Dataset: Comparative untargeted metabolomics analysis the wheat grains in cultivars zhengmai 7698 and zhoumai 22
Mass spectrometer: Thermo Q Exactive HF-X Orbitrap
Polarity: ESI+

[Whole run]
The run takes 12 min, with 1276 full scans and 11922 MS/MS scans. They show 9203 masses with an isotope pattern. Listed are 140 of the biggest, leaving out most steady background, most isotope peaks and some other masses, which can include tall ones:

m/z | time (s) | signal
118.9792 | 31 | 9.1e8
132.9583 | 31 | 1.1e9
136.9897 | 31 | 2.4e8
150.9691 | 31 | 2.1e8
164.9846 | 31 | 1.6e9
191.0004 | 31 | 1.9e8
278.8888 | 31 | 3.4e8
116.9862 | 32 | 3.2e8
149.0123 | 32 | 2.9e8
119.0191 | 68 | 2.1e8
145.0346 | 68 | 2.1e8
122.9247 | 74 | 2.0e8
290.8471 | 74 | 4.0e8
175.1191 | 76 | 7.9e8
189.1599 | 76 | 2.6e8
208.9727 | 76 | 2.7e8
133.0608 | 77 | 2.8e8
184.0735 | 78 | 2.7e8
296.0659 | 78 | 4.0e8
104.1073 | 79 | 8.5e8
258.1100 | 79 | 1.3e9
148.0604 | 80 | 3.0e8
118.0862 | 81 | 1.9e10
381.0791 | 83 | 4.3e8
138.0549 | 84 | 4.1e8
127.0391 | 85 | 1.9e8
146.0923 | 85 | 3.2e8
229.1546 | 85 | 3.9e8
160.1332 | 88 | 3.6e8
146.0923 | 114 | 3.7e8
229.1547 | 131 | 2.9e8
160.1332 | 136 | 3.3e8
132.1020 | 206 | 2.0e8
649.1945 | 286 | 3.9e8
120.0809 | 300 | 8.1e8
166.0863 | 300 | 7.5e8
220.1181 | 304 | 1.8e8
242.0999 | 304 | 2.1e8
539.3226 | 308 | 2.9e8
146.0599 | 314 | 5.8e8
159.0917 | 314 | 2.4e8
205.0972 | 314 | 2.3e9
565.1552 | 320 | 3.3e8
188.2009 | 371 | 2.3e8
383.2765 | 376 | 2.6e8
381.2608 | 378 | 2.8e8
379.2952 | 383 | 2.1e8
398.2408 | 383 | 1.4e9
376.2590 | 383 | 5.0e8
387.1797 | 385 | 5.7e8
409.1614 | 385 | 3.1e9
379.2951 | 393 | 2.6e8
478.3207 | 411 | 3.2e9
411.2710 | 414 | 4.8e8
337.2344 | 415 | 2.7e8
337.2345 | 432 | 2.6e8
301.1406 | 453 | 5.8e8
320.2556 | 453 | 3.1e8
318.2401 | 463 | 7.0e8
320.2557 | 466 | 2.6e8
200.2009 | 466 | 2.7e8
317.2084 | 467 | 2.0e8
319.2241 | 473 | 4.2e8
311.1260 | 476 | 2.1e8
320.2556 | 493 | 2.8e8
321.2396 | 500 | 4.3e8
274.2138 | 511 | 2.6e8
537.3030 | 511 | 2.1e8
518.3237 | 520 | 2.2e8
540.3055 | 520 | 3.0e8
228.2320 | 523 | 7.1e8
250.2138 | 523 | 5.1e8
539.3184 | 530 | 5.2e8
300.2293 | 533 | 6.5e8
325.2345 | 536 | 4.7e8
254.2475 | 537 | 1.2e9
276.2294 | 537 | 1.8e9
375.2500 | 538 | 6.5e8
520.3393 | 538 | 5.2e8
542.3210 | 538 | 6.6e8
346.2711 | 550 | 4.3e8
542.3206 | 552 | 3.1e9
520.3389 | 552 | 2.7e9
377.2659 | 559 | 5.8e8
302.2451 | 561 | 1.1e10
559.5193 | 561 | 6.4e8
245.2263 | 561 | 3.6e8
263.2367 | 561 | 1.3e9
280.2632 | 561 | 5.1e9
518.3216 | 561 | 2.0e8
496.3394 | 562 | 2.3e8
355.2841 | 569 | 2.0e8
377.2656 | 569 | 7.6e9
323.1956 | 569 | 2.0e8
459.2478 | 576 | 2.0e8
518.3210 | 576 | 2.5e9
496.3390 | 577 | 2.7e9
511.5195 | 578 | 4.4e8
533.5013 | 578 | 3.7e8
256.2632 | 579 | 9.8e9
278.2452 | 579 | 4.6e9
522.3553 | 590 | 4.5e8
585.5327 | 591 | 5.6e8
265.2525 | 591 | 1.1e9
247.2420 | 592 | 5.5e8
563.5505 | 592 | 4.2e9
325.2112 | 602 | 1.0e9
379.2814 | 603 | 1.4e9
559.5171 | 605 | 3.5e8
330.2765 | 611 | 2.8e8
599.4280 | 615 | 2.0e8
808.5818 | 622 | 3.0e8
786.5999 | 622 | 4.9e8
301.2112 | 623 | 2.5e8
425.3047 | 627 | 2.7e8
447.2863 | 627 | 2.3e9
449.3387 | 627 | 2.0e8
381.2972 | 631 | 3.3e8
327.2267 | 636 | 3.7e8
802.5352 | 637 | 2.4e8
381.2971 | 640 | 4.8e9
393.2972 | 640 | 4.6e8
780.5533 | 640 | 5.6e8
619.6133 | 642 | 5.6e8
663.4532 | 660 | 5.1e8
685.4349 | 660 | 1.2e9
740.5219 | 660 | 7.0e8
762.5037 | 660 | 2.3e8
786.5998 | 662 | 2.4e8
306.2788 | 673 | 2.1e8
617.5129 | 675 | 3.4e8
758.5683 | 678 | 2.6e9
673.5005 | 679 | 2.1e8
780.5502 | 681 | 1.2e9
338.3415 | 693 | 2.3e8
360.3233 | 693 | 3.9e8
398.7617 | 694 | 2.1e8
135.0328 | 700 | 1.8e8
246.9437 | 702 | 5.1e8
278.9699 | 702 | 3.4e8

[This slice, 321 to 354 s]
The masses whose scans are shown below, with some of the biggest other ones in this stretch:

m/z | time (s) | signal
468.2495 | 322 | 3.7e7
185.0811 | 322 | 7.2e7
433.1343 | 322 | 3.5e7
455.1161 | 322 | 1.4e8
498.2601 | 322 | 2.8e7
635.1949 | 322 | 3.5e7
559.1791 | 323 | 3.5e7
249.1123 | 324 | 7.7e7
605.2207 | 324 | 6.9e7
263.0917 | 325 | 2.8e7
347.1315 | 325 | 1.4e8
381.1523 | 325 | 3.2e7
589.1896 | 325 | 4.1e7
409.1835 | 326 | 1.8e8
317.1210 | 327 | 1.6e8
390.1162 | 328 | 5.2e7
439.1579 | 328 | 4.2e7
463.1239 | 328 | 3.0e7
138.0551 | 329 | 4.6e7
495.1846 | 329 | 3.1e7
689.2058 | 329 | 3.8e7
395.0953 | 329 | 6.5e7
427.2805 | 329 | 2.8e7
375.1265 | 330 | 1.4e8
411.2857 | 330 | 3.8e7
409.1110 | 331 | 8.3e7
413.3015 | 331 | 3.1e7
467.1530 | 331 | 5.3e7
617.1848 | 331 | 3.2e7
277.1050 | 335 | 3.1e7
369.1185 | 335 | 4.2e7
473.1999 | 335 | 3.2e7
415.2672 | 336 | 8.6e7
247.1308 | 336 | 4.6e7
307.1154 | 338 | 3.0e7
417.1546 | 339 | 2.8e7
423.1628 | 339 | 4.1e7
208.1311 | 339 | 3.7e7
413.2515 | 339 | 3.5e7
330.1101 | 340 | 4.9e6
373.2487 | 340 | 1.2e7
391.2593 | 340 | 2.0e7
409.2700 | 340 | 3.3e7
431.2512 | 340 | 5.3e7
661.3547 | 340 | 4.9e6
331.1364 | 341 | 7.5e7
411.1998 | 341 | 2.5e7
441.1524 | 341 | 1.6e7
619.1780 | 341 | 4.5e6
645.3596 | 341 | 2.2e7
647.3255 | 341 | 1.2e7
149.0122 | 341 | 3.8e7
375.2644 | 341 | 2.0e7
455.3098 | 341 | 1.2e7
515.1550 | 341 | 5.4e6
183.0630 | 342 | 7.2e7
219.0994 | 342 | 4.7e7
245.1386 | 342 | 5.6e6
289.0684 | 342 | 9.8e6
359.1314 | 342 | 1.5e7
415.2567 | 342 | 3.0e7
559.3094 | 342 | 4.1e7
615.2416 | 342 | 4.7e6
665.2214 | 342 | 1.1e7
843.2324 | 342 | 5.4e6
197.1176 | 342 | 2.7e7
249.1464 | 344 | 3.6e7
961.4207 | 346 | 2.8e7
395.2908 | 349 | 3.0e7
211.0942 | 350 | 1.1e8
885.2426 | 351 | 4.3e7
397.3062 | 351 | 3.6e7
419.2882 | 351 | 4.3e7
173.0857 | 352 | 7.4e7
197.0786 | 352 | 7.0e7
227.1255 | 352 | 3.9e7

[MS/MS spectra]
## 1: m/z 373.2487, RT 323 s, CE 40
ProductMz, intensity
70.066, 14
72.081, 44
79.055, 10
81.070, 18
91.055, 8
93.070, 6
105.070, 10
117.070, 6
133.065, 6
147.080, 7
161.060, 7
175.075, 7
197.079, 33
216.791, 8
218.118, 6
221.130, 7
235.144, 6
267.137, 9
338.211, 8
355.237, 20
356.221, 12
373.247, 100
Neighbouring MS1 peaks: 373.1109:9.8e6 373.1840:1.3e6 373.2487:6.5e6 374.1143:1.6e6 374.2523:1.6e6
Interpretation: The ion is C22H33N2O3+.
Peaks:
- m/z 70.066 C4H8N+
- m/z 72.081 C4H10N+
- m/z 79.055 C6H7+
- m/z 81.070 C6H9+
- m/z 91.055 C7H7+
- m/z 93.070 C7H9+
- m/z 105.070 C8H9+
- m/z 117.070 C9H9+
- m/z 133.065 C9H9O+
- m/z 147.080 C10H11O+
- m/z 161.060 C10H9O2+
- m/z 175.075 C11H11O2+
- m/z 218.118 C13H16NO2+
- m/z 235.144 C13H19N2O2+
- m/z 373.247 C22H33N2O3+ (precursor)

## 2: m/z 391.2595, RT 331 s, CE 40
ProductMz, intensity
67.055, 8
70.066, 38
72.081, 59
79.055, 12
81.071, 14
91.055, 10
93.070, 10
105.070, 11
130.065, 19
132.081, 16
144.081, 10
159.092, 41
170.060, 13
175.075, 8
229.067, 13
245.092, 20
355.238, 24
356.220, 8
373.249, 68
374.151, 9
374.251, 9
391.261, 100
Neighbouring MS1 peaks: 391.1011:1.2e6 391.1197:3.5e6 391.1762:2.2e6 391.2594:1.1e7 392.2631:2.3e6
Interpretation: Ion formula probably C22H35N2O4+.
Peaks:
- m/z 67.055 C5H7+
- m/z 70.066 C4H8N+
- m/z 72.081 C4H10N+
- m/z 79.055 C6H7+
- m/z 81.071 C6H9+
- m/z 91.055 C7H7+
- m/z 93.070 C7H9+
- m/z 105.070 C8H9+
- m/z 130.065 C9H8N+
- m/z 132.081 C9H10N+
- m/z 144.081 C10H10N+
- m/z 159.092 C10H11N2+
- m/z 170.060 C11H8NO+
- m/z 175.075 C11H11O2+
- m/z 355.238 C22H31N2O2+
- m/z 373.249 C22H33N2O3+
- m/z 391.261 C22H35N2O4+ (precursor)

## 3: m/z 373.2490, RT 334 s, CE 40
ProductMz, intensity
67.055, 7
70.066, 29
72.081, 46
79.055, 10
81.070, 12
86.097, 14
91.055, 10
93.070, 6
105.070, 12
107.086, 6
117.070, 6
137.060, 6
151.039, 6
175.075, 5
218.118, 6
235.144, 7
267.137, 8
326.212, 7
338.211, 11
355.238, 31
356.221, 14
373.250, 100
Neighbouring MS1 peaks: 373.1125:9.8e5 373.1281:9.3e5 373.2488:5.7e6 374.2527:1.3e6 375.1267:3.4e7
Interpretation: The ion is C22H33N2O3+.
Peaks:
- m/z 67.055 C5H7+
- m/z 70.066 C4H8N+
- m/z 72.081 C4H10N+
- m/z 79.055 C6H7+
- m/z 81.070 C6H9+
- m/z 86.097 C5H12N+
- m/z 91.055 C7H7+
- m/z 93.070 C7H9+
- m/z 105.070 C8H9+
- m/z 107.086 C8H11+
- m/z 117.070 C9H9+
- m/z 137.060 C8H9O2+
- m/z 151.039 C8H7O3+
- m/z 175.075 C11H11O2+
- m/z 218.118 C13H16NO2+
- m/z 235.144 C13H19N2O2+
- m/z 326.212 C21H28NO2+
- m/z 338.211 C22H28NO2+
- m/z 355.238 C22H31N2O2+
- m/z 373.250 C22H33N2O3+ (precursor)

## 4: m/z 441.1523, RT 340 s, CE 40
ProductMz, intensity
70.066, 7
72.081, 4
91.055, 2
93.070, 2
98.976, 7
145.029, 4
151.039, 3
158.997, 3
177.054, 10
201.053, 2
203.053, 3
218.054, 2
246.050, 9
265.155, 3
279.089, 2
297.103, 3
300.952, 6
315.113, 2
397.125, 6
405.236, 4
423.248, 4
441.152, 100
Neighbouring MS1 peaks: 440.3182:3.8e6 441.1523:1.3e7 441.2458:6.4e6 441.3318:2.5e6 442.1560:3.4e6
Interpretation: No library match. No confident formula. Small ions: 93.070 C7H9+, 91.055 C7H7+, 72.081 C4H10N+, 70.066 C4H8N+. Possible markers: 91.055 (benzyl or tropylium), 70.066 (proline immonium). The spectrum may be mixed.

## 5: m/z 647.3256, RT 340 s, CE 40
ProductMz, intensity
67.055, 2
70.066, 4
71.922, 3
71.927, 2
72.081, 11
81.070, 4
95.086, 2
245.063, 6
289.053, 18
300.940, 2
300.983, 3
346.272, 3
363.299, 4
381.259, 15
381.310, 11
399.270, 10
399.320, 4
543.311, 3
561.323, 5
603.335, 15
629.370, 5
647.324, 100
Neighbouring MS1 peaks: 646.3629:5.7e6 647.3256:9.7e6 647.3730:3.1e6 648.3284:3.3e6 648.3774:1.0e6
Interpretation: Ion formula probably C27H47N6O12+. The call may need more than this one scan.
Peaks:
- m/z 67.055 C5H7+
- m/z 70.066 C4H8N+
- m/z 72.081 C4H10N+
- m/z 81.070 C6H9+
- m/z 95.086 C7H11+
- m/z 245.063 C6H9N6O5+
- m/z 346.272 C17H36N3O4+
- m/z 381.310 C20H39N5O2+•
- m/z 603.335 C26H47N6O10+
- m/z 647.324 C27H47N6O12+ (precursor)

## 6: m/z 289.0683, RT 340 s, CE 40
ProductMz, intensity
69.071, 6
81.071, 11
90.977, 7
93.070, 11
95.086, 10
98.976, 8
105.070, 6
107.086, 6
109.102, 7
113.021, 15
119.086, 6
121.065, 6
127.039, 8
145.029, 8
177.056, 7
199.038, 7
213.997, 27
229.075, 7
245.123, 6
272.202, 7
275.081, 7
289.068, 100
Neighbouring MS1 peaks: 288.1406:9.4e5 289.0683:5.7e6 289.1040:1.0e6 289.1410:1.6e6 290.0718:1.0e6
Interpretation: C13H14NaO6+; most likely C13H14O6 as [M+Na]+. No structure assigned.
Peaks:
- m/z 69.071 C5H9+
- m/z 81.071 C6H9+
- m/z 93.070 C7H9+
- m/z 95.086 C7H11+
- m/z 105.070 C8H9+
- m/z 107.086 C8H11+
- m/z 113.021 C3H6NaO3+
- m/z 119.086 C9H11+
- m/z 121.065 C8H9O+
- m/z 127.039 C6H7O3+
- m/z 145.029 C9H5O2+
- m/z 177.056 C10H9O3+
- m/z 199.038 C10H8NaO3+
- m/z 289.068 C13H14NaO6+ (precursor)

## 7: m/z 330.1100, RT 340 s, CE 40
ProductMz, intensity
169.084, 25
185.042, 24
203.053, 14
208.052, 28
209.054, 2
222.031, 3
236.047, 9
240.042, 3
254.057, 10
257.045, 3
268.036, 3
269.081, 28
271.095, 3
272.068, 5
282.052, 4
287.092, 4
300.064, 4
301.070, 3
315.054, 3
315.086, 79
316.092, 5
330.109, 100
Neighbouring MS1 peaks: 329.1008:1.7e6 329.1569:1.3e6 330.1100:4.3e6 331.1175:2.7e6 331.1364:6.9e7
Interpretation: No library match. Ranked ion formulas (unconfirmed): C14H21NO6P+, score 0.43.

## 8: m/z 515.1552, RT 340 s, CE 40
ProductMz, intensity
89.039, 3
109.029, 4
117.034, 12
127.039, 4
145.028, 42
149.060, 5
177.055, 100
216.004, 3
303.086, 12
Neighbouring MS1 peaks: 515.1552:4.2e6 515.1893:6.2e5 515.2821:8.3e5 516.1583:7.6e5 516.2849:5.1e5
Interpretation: Ion formula probably C26H27O11+.
Peaks:
- m/z 117.034 C8H5O+
- m/z 127.039 C6H7O3+
- m/z 145.028 C9H5O2+
- m/z 149.060 C9H9O2+
- m/z 177.055 C10H9O3+
- m/z 303.086 C16H15O6+
Chance of each structure for C26H28O12 [M+H-H2O]+:
- COc1cc(C=CC(=O)OC2C(O)C(O)C(O)C(OC(=O)C=Cc3ccc(O)c(OC)c3)C2O)ccc1O, p=0.09
- COc1cc(C=CC(=O)OC2C(O)C(O)C(OC(=O)C=Cc3ccc(O)c(OC)c3)C(O)C2O)ccc1O, p=0.06
- other, p=0.85

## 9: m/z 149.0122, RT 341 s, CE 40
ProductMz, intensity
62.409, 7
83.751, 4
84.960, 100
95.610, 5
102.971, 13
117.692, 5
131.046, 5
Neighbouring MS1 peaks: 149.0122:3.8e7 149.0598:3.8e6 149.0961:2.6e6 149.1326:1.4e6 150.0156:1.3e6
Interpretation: Likely calcium adduct ion: CaC3H9O4+. A better scan would help confirm this.

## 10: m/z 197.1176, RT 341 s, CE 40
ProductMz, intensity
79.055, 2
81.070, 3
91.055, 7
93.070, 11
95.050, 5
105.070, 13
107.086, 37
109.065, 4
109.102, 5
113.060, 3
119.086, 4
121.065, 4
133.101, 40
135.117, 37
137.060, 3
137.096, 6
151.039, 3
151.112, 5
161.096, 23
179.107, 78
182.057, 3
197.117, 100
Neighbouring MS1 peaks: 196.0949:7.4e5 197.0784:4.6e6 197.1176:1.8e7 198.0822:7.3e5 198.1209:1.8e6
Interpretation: Loliolide, C11H16O3, [M+H]+, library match (level 2). SMILES CC1(C)CC(O)CC2(C)OC(=O)C=C12 Isomers are not excluded.
Peaks:
- m/z 79.055 C6H7+
- m/z 81.070 C6H9+
- m/z 91.055 C7H7+
- m/z 93.070 C7H9+
- m/z 95.050 C6H7O+
- m/z 105.070 C8H9+
- m/z 107.086 C8H11+
- m/z 109.065 C7H9O+
- m/z 109.102 C8H13+
- m/z 113.060 C6H9O2+
- m/z 119.086 C9H11+
- m/z 121.065 C8H9O+
- m/z 133.101 C10H13+
- m/z 135.117 C10H15+
- m/z 137.060 C8H9O2+
- m/z 137.096 C9H13O+
- m/z 151.112 C10H15O+
- m/z 161.096 C11H13O+
- m/z 179.107 C11H15O2+
- m/z 197.117 C11H17O3+ (precursor)

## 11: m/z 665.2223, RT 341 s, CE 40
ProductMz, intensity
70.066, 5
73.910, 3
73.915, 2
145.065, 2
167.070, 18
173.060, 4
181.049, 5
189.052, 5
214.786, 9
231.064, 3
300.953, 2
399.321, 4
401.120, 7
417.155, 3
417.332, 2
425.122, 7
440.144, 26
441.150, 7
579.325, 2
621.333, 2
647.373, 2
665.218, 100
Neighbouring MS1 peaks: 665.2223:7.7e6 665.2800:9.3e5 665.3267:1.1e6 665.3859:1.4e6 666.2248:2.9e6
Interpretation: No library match. No confident formula. Small ions: 70.066 C4H8N+. Possible markers: 70.066 (proline immonium).

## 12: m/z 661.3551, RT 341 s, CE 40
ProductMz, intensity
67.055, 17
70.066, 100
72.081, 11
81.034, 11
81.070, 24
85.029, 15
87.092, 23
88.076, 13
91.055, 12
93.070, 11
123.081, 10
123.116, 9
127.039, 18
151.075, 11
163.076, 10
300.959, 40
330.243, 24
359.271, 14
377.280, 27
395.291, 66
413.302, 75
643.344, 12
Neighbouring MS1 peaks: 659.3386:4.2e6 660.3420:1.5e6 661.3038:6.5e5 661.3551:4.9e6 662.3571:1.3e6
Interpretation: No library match. No confident formula. Small ions: 123.081 C8H11O+, 93.070 C7H9+, 91.055 C7H7+, 88.076 C4H10NO+, 87.092 C4H11N2+, 85.029 C4H5O2+, 81.070 C6H9+, 81.034 C5H5O+, 72.081 C4H10N+, 70.066 C4H8N+, 67.055 C5H7+. Possible markers: 70.066 (proline immonium).

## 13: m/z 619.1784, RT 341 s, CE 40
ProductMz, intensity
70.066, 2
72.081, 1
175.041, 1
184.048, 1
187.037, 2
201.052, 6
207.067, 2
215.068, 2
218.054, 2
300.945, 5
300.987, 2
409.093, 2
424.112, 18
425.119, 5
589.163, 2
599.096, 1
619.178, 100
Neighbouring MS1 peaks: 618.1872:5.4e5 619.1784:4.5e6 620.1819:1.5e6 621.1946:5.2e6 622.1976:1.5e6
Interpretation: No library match. No confident formula. Small ions: 72.081 C4H10N+, 70.066 C4H8N+.

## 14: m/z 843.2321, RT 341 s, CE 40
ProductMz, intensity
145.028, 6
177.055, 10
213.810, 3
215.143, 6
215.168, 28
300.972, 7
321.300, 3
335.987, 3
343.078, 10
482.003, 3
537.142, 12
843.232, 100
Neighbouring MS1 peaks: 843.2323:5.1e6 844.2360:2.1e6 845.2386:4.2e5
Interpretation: Ion formula probably C38H44NaO20+. A better scan would help confirm this.

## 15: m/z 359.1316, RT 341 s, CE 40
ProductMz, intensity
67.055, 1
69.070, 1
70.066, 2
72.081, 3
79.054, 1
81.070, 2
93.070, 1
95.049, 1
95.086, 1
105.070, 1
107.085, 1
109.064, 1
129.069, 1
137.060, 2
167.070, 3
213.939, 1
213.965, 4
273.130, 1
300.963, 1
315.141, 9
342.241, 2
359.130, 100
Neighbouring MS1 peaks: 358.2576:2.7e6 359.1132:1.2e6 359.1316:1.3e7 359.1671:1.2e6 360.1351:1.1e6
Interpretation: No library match. No confident formula. Small ions: 107.085 C8H11+, 105.070 C8H9+, 95.086 C7H11+, 93.070 C7H9+, 81.070 C6H9+, 79.054 C6H7+, 72.081 C4H10N+, 70.066 C4H8N+, 69.070 C5H9+, 67.055 C5H7+. Possible markers: 70.066 (proline immonium).

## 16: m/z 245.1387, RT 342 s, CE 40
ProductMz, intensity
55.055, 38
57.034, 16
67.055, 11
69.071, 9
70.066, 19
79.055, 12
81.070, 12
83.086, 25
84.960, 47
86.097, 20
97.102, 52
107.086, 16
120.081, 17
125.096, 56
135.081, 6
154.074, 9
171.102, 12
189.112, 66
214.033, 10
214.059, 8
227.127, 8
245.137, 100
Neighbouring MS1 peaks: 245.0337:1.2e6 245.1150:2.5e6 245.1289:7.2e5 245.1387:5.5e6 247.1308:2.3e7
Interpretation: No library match. No confident formula. Mass differences fit C6H10O5 to 83.086. Small ions: 125.096 C8H13O+, 120.081 C8H10N+, 107.086 C8H11+, 97.102 C7H13+, 86.097 C5H12N+, 83.086 C6H11+, 81.070 C6H9+, 79.055 C6H7+, 70.066 C4H8N+, 69.071 C5H9+, 67.055 C5H7+, 57.034 C3H5O+, 55.055 C4H7+. Possible markers: 120.081 (phenylalanine immonium), 86.097 (leucine or isoleucine immonium), 70.066 (proline immonium). The spectrum may be mixed.

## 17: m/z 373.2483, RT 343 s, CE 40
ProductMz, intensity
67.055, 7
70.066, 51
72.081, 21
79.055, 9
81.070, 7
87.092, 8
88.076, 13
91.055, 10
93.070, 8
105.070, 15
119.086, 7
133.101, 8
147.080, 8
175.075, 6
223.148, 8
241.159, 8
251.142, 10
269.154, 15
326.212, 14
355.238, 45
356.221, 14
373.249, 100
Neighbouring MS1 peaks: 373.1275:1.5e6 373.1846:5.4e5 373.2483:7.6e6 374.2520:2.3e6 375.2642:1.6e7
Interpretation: Ion formula probably C22H33N2O3+.
Peaks:
- m/z 67.055 C5H7+
- m/z 70.066 C4H8N+
- m/z 72.081 C4H10N+
- m/z 79.055 C6H7+
- m/z 81.070 C6H9+
- m/z 87.092 C4H11N2+
- m/z 88.076 C4H10NO+
- m/z 91.055 C7H7+
- m/z 93.070 C7H9+
- m/z 105.070 C8H9+
- m/z 119.086 C9H11+
- m/z 133.101 C10H13+
- m/z 147.080 C10H11O+
- m/z 175.075 C11H11O2+
- m/z 223.148 C17H19+
- m/z 241.159 C17H21O+
- m/z 269.154 C18H21O2+
- m/z 326.212 C21H28NO2+
- m/z 355.238 C22H31N2O2+
- m/z 373.249 C22H33N2O3+ (precursor)

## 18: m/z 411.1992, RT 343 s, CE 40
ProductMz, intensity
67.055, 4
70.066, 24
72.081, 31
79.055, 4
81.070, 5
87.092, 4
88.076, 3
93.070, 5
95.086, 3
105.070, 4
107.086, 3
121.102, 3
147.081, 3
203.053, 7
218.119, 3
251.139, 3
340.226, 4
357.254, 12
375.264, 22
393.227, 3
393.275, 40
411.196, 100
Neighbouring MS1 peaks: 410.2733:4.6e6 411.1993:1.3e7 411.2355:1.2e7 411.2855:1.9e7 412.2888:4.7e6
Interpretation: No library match. No confident formula. Small ions: 121.102 C9H13+, 107.086 C8H11+, 105.070 C8H9+, 95.086 C7H11+, 93.070 C7H9+, 88.076 C4H10NO+, 87.092 C4H11N2+, 81.070 C6H9+, 79.055 C6H7+, 72.081 C4H10N+, 70.066 C4H8N+, 67.055 C5H7+. Possible markers: 70.066 (proline immonium). The spectrum may be mixed.

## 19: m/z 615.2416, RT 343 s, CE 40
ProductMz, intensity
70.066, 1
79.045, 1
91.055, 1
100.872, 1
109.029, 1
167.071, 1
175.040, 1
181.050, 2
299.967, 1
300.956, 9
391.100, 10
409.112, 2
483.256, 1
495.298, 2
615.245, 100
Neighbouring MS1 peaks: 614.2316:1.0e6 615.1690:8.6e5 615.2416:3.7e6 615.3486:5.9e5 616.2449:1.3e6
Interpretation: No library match. No confident formula. Small ions: 109.029 C6H5O2+, 91.055 C7H7+, 70.066 C4H8N+. Possible markers: 70.066 (proline immonium).

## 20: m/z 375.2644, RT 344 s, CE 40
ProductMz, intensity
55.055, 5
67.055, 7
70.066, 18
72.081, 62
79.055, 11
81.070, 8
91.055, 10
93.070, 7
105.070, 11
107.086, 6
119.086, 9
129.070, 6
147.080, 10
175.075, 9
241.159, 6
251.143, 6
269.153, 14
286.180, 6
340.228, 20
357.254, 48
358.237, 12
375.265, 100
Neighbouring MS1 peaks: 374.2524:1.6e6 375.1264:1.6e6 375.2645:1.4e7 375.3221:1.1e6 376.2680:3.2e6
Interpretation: The ion is C22H35N2O3+.
Peaks:
- m/z 55.055 C4H7+
- m/z 67.055 C5H7+
- m/z 70.066 C4H8N+
- m/z 72.081 C4H10N+
- m/z 79.055 C6H7+
- m/z 81.070 C6H9+
- m/z 91.055 C7H7+
- m/z 93.070 C7H9+
- m/z 105.070 C8H9+
- m/z 107.086 C8H11+
- m/z 119.086 C9H11+
- m/z 129.070 C10H9+
- m/z 147.080 C10H11O+
- m/z 175.075 C11H11O2+
- m/z 241.159 C17H21O+
- m/z 286.180 C18H24NO2+
- m/z 340.228 C22H30NO2+
- m/z 357.254 C22H33N2O2+
- m/z 375.265 C22H35N2O3+ (precursor)

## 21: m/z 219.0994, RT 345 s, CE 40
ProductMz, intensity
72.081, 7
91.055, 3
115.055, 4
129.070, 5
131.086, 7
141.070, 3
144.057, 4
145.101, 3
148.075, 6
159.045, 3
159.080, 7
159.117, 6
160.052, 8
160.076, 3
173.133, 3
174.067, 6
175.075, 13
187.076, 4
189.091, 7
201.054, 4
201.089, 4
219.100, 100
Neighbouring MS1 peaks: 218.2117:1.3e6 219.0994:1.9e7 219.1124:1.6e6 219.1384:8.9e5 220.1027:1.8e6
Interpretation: Elutes with scan 10, and together they fit one molecule, C11H16O3, as [M+H]+ there and [M+Na]+ here. So this ion is probably C11H16NaO3+.

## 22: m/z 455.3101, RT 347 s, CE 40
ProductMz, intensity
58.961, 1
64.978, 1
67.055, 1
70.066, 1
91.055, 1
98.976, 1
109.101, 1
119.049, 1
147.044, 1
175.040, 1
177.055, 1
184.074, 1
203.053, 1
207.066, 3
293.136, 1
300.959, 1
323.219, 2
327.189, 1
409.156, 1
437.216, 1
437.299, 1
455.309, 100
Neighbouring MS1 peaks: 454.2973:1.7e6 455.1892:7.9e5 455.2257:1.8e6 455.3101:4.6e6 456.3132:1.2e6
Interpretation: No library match. No confident formula. Small ions: 109.101 C8H13+, 91.055 C7H7+, 70.066 C4H8N+, 67.055 C5H7+. Possible markers: 91.055 (benzyl or tropylium), 70.066 (proline immonium).

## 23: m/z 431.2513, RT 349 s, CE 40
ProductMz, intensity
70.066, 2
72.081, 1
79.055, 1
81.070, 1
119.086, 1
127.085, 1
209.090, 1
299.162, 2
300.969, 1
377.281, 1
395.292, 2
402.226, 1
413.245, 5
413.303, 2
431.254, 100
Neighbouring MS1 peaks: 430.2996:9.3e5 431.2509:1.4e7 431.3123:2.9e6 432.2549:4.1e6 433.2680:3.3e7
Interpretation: Ion formula probably C22H36N2NaO5+. This ion alone may not settle the call.

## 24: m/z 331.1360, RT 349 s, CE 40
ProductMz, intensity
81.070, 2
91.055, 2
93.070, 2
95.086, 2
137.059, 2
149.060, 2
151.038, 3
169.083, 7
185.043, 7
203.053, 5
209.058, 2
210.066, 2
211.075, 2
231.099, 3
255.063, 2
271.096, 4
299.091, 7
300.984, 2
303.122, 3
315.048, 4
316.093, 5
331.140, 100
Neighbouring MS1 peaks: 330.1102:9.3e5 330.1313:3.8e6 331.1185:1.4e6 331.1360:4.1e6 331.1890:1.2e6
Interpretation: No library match. No confident formula. Mass differences fit C6H10O5 to 169.083. Small ions: 95.086 C7H11+, 93.070 C7H9+, 91.055 C7H7+, 81.070 C6H9+. Possible markers: 91.055 (benzyl or tropylium). The spectrum may be mixed.

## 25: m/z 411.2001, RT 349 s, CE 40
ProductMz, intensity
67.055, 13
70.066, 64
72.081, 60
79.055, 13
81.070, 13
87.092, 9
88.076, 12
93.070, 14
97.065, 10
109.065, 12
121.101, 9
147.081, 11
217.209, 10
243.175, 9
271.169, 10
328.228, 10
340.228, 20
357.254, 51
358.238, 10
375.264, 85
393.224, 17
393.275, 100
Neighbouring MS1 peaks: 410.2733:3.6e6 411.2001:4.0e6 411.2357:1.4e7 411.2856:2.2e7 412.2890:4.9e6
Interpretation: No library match. No confident formula. Small ions: 121.101 C9H13+, 109.065 C7H9O+, 97.065 C6H9O+, 93.070 C7H9+, 88.076 C4H10NO+, 87.092 C4H11N2+, 81.070 C6H9+, 79.055 C6H7+, 72.081 C4H10N+, 70.066 C4H8N+, 67.055 C5H7+. Possible markers: 70.066 (proline immonium). The spectrum may be mixed.

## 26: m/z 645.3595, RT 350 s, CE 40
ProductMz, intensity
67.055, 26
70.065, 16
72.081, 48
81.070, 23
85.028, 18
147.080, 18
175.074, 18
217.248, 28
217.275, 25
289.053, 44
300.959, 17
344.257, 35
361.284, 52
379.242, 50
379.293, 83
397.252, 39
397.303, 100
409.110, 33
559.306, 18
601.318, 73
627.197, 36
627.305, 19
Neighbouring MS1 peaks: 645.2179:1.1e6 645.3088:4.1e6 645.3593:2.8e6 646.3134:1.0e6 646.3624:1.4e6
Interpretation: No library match. No confident formula. Small ions: 85.028 C4H5O2+, 81.070 C6H9+, 72.081 C4H10N+, 70.065 C4H8N+, 67.055 C5H7+. Possible markers: 70.065 (proline immonium). The spectrum may be mixed.

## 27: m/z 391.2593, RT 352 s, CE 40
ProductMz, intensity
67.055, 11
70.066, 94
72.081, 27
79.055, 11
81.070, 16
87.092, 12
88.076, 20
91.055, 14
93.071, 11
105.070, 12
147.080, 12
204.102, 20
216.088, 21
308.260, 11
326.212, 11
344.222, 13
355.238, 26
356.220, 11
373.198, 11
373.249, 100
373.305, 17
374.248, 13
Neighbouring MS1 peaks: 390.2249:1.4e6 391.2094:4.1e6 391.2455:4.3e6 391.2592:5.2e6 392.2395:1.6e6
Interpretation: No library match. Ranked ion formulas (unconfirmed): C22H35N2O4+, score 0.97. Top candidate: [M+H]+ of C22H34N2O4. Under C22H35N2O4+: peaks explained: 373.249 C22H33N2O3+, 355.238 C22H31N2O2+, 344.222 C21H30NO3+, 326.212 C21H28NO2+, 308.260 C19H34NO2+, 204.102 C12H14NO2+, 147.080 C10H11O+, 105.070 C8H9+, 93.071 C7H9+, 91.055 C7H7+, 88.076 C4H10NO+, 87.092 C4H11N2+, 81.070 C6H9+, 79.055 C6H7+, 72.081 C4H10N+, 70.066 C4H8N+, 67.055 C5H7+. Mass differences fit H2O to 373.249. The spectrum may be mixed.

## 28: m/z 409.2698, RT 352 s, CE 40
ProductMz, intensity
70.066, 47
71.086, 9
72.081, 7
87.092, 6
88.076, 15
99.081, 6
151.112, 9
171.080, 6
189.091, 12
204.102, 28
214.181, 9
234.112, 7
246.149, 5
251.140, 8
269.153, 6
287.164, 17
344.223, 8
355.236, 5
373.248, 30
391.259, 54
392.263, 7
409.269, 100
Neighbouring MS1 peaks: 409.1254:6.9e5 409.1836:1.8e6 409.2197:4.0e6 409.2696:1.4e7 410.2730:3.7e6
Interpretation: Ion formula probably C22H37N2O5+.
Peaks:
- m/z 70.066 C4H8N+
- m/z 71.086 C5H11+
- m/z 72.081 C4H10N+
- m/z 87.092 C4H11N2+
- m/z 88.076 C4H10NO+
- m/z 99.081 C6H11O+
- m/z 151.112 C10H15O+
- m/z 171.080 C12H11O+
- m/z 189.091 C12H13O2+
- m/z 204.102 C12H14NO2+
- m/z 214.181 C12H24NO2+
- m/z 234.112 C13H16NO3+
- m/z 246.149 C15H20NO2+
- m/z 251.140 C13H19N2O3+
- m/z 344.223 C21H30NO3+
- m/z 373.248 C22H33N2O3+
- m/z 391.259 C22H35N2O4+
- m/z 409.269 C22H37N2O5+ (precursor)

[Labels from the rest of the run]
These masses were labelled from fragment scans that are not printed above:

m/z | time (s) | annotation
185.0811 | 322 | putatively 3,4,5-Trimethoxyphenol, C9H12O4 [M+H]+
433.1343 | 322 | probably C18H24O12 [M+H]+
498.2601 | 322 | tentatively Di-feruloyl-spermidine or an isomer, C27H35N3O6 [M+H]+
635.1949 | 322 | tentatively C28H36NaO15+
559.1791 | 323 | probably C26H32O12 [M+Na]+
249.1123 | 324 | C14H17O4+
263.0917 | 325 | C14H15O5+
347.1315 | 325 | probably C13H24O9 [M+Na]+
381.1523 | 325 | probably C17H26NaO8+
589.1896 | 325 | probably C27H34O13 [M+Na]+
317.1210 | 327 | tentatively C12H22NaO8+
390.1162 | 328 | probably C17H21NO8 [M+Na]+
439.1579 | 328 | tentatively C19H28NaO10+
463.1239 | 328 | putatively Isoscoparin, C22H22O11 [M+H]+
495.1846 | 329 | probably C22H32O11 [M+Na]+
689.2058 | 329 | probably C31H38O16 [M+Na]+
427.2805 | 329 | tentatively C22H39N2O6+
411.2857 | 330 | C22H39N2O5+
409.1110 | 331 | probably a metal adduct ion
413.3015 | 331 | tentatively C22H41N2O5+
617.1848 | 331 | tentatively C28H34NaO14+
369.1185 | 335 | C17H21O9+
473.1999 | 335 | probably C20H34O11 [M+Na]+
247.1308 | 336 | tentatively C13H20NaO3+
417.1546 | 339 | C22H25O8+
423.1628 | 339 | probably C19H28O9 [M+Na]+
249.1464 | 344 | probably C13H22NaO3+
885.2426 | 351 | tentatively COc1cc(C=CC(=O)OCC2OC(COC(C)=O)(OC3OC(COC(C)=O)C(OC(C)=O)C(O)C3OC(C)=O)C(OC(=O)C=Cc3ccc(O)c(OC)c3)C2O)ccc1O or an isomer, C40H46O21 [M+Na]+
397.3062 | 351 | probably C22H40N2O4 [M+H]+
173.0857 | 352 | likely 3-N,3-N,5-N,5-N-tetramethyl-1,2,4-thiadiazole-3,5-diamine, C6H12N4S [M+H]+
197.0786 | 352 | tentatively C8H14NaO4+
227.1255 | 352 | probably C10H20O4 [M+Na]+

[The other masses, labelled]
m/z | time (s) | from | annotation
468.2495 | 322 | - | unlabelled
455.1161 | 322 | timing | probably [M+Na]+ of the molecule that gives 433.1343 (C18H24O12)
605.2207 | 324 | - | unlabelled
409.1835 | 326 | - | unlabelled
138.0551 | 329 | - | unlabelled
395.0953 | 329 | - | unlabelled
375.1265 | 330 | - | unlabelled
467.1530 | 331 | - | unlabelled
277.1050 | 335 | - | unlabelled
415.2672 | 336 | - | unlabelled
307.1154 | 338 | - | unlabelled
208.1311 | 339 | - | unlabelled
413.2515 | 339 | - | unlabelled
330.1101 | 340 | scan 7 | unlabelled
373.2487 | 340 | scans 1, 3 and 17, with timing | probably [M+H-2H2O]+ of the molecule that gives 409.2700 (tentatively C22H36N2O5)
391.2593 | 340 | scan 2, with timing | probably [M+H-H2O]+ of the molecule that gives 409.2700 (tentatively C22H36N2O5)
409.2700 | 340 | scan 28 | tentatively C22H37N2O5+, which with 431.2512, 391.2593 and 373.2487 fits [M+H]+ of C22H36N2O5
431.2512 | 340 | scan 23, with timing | probably [M+Na]+ of the molecule that gives 409.2700 (tentatively C22H36N2O5)
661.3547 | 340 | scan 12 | unlabelled
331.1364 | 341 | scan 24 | unlabelled
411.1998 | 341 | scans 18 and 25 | unlabelled
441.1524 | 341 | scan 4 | unlabelled
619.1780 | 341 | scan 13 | unlabelled
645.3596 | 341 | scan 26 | unlabelled
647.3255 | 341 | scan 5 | tentatively C27H47N6O12+
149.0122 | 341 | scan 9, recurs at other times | probably a calcium adduct ion (perhaps background, or a peak's tail)
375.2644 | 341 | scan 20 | C22H35N2O3+
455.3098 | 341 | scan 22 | unlabelled
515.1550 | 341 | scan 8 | tentatively C26H27O11+
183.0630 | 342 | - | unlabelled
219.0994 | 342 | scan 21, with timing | probably [M+Na]+ of the molecule that gives 197.1176 (putatively Loliolide)
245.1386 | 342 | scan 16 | unlabelled
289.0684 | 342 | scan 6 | probably C13H14O6 [M+Na]+
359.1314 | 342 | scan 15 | unlabelled
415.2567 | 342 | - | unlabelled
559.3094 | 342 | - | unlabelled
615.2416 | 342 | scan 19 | unlabelled
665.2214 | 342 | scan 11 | unlabelled
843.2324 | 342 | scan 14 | tentatively C38H44NaO20+
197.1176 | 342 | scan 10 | putatively Loliolide, C11H16O3 [M+H]+
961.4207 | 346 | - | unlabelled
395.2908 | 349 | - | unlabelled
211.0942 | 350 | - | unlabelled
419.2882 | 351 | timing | probably [M+Na]+ of the molecule that gives 397.3062 (C22H40N2O4)

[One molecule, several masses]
- At 322 s, 2 masses probably come from one molecule, C18H24O12: 433.1343 [M+H]+ and 455.1161 [M+Na]+.
- At 340 s, 4 masses probably come from one molecule, C22H36N2O5: 409.2700 [M+H]+, 431.2512 [M+Na]+, 391.2593 [M+H-H2O]+ and 373.2487 [M+H-2H2O]+.
- At 342 s, 2 masses probably come from one molecule, putatively Loliolide (C11H16O3): 197.1176 [M+H]+ and 219.0994 [M+Na]+.
- At 351 s, 2 masses probably come from one molecule, C22H40N2O4: 397.3062 [M+H]+ and 419.2882 [M+Na]+.